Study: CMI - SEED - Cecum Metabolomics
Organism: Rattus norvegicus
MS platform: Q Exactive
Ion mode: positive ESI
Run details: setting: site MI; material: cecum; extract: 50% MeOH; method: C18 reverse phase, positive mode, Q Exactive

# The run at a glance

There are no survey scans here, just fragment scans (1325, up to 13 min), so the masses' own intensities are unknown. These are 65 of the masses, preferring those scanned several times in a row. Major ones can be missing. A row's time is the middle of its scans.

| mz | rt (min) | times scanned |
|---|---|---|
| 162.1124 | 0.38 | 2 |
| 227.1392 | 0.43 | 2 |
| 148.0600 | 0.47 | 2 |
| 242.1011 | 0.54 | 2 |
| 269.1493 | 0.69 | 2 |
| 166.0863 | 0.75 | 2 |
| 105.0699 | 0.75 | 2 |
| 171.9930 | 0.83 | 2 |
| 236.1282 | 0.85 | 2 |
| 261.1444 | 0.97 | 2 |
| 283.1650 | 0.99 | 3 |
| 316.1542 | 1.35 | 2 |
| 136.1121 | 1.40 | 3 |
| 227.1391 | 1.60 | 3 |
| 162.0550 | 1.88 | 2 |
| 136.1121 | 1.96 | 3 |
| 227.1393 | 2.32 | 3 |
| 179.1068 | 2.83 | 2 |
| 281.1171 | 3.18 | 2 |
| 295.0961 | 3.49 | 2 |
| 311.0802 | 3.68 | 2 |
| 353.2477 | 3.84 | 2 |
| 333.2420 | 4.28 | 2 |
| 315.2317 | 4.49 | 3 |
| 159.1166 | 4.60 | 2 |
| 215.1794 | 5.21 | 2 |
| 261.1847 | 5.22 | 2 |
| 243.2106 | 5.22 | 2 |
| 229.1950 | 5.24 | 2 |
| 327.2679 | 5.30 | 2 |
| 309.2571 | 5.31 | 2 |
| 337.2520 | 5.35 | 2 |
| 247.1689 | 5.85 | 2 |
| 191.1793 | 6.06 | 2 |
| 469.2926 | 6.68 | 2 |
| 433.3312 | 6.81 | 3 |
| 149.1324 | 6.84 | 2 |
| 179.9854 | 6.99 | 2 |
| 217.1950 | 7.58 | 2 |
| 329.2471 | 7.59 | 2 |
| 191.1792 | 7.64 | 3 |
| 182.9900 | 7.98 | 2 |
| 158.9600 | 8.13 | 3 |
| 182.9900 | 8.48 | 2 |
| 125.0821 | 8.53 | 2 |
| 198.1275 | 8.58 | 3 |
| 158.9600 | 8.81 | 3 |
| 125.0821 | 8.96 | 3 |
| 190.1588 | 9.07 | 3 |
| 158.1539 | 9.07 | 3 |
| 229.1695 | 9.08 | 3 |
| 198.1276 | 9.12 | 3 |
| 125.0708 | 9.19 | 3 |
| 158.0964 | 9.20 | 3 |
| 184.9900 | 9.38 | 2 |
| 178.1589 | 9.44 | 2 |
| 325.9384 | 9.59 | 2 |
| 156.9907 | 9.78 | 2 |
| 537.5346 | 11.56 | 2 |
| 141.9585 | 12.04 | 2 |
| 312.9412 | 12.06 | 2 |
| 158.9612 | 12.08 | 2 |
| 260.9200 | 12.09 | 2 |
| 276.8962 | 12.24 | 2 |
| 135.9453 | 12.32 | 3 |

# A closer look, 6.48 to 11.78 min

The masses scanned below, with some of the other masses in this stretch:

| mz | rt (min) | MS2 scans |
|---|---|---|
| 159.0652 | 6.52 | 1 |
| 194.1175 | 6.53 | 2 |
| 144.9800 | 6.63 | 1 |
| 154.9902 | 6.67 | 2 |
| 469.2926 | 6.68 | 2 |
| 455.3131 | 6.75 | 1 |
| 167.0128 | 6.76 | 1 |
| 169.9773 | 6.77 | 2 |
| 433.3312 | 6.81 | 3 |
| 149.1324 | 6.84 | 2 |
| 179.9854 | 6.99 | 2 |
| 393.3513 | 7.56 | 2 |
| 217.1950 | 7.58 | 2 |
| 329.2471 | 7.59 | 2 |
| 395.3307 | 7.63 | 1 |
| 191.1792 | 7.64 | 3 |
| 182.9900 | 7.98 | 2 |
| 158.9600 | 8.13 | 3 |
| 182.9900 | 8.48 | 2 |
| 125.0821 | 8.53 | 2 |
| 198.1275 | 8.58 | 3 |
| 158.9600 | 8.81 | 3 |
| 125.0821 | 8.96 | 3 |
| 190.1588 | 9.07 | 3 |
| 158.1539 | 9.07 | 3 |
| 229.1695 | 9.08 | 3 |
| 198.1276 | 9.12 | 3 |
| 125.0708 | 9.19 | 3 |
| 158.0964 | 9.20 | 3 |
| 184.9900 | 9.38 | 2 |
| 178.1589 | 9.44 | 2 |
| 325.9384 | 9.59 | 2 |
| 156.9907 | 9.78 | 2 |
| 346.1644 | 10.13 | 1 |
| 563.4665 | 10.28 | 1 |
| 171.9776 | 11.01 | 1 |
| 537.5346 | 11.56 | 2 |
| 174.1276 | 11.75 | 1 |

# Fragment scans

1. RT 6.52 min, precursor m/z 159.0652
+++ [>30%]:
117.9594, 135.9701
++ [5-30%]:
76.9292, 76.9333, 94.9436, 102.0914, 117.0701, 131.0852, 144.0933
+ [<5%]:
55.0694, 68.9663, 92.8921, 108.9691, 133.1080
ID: Reads as inorganic or metal-containing ion.

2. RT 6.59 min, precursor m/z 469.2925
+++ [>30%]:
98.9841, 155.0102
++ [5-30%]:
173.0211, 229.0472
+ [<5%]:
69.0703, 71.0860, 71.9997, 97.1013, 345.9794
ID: Tentatively the lipid LPG O-16:1 (C22H45O8P, [M+H]+).
Annotated peaks:
  229.0472 = C6H14O7P+
  173.0211 = C3H10O6P+
  155.0102 = C3H8O5P+
  98.9841 = H4O4P+
  97.1013 = C7H13+
  69.0703 = C5H9+

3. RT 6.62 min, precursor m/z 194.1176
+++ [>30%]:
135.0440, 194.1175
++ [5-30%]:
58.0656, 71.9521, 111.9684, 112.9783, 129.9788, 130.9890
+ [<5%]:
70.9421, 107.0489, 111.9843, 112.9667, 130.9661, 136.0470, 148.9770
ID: C11H16NO2+; most likely C11H16NO2 as [M]+. No structure assigned.
Annotated peaks:
  194.1175 = C11H16NO2+ (precursor)
  135.0440 = C8H7O2+ loss of C3H9N
  107.0489 = C7H7O+ loss of C4H9NO
  58.0656 = C3H8N+
Candidates for C11H16NO2 [M]+, with the chance of each:
  (4-carboxyphenyl)methyl-trimethylazanium, C[N+](C)(C)Cc1ccc(C(=O)O)cc1, p=0.48
  (3-carboxyphenyl)methyl-trimethylazanium, C[N+](C)(C)Cc1cccc(C(=O)O)c1, p=0.03
  other, p=0.49

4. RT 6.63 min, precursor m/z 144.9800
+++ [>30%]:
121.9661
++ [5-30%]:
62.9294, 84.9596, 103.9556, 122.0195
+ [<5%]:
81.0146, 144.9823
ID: Reads as inorganic or metal-containing ion.

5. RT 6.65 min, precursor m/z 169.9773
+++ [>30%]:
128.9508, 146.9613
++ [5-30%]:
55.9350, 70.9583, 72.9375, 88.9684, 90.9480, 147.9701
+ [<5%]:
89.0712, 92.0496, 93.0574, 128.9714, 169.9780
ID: Reads as inorganic or metal-containing ion.

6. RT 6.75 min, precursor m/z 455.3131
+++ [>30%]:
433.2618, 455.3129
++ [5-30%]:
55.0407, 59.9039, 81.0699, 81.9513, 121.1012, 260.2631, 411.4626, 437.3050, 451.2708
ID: The ion is C27H44NaO4+. This ion alone may not settle the call.

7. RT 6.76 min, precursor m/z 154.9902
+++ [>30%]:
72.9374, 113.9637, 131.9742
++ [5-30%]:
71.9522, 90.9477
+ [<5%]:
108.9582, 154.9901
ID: Reads as inorganic or metal-containing ion.

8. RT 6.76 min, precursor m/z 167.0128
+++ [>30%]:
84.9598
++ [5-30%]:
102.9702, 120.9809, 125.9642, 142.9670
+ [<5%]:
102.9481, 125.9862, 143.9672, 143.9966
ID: Reads as inorganic or metal-containing ion.

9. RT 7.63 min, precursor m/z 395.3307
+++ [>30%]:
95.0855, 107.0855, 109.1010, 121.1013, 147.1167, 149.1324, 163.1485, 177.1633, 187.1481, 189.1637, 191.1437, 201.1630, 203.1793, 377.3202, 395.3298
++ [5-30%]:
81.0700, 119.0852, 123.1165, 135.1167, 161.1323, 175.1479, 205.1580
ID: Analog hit: 17(21)-Hopen-6-one | CC(C)C1=C2CCC3(C)C(CCC4C5(C)CCCC(C)(C)C5C(=O)CC43C)C2(C)CC1 | [M+H]+ | delta -30.0470 | -C2H6. (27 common, 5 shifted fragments) Formula C28H42O, [M+H]+. The scaffold is a hypothesis.
Annotated peaks:
  395.3298 = C28H43O+ (precursor)
  377.3202 = C28H41+ loss of H2O
  205.1580 = C14H21O+
  203.1793 = C15H23+
  201.1630 = C15H21+
  191.1437 = C13H19O+
  189.1637 = C14H21+
  187.1481 = C14H19+
  177.1633 = C13H21+
  175.1479 = C13H19+
  163.1485 = C12H19+
  161.1323 = C12H17+
  149.1324 = C11H17+
  147.1167 = C11H15+
  135.1167 = C10H15+
  123.1165 = C9H15+
  121.1013 = C9H13+
  119.0852 = C9H11+
  109.1010 = C8H13+
  107.0855 = C8H11+
  95.0855 = C7H11+
  81.0700 = C6H9+

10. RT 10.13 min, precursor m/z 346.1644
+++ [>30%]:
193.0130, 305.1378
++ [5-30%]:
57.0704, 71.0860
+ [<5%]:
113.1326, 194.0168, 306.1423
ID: Formula candidates: C19H24NO5+, score 0.89. Assuming C19H24NO5+: fragments: 305.1378 C17H21O5+, 193.0130 C9H5O5+, 71.0860 C5H11+, 57.0704 C4H9+. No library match.

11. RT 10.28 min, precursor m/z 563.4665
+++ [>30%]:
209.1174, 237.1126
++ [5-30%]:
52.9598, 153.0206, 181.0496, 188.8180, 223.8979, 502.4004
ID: C35H63O5+; most likely C35H62O5 as [M+H]+. No structure assigned.
Annotated peaks:
  237.1126 = C13H17O4+
  209.1174 = C12H17O3+
  181.0496 = C9H9O4+

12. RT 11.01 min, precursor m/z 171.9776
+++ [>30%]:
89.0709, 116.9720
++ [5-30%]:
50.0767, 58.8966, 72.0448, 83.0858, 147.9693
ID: No confident formula. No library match.

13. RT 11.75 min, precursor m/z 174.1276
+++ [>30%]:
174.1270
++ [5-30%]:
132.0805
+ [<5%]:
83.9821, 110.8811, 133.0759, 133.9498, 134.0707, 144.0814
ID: C12H16N+; most likely C12H15N as [M+H]+. No structure assigned.
Annotated peaks:
  174.1270 = C12H16N+ (precursor)
  144.0814 = C10H10N+ loss of C2H6
  132.0805 = C9H10N+ loss of C3H6
Candidates, with the chance of each:
  7-propan-2-yl-1,4-dihydroquinoline, CC(C)c1ccc2c(c1)NC=CC2 as [M+H]+, p=0.08
  Pentedrone, CCCC(NC)C(=O)c1ccccc1 as [M+H-H2O]+, p=0.05
  other, p=0.87

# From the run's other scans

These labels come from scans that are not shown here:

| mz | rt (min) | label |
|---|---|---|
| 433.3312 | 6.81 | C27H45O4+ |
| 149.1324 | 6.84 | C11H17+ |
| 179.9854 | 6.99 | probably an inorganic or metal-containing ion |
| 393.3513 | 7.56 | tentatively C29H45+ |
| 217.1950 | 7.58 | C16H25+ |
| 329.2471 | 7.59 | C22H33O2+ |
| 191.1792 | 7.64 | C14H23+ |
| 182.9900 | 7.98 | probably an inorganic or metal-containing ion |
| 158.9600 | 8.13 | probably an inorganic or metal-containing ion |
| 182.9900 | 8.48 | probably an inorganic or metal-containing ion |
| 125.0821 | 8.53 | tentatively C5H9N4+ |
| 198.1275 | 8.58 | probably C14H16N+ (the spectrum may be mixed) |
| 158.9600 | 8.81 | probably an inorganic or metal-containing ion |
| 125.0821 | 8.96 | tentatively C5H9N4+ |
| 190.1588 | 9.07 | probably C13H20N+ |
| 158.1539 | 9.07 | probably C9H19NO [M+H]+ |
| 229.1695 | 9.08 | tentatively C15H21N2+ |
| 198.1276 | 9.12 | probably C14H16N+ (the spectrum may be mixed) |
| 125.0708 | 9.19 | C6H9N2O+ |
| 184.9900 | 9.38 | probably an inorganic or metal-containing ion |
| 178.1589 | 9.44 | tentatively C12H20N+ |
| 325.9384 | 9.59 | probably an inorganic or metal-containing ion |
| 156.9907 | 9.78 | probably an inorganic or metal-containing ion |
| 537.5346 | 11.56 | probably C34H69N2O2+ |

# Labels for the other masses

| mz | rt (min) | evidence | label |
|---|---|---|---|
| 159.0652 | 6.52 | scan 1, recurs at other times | probably an inorganic or metal-containing ion (perhaps background, or a peak's tail) |
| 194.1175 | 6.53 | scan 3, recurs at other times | probably C11H16NO2 [M]+ (perhaps background, or a peak's tail) |
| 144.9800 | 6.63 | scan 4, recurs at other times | probably an inorganic or metal-containing ion (perhaps background, or a peak's tail) |
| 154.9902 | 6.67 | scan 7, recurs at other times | probably an inorganic or metal-containing ion (perhaps background, or a peak's tail) |
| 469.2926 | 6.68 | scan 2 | tentatively LPG O-16:1, C22H45O8P [M+H]+ |
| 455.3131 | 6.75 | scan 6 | probably C27H44NaO4+ |
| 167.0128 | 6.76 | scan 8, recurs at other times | probably an inorganic or metal-containing ion (perhaps background, or a peak's tail) |
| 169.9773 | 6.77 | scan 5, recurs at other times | probably an inorganic or metal-containing ion (perhaps background, or a peak's tail) |
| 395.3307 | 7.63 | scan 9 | probably C28H42O [M+H]+ |
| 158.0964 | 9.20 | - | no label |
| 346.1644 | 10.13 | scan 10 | no label |
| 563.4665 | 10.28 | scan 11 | probably C35H62O5 [M+H]+ |
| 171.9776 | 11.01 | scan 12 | no label |
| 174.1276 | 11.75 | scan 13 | probably C12H15N [M+H]+ |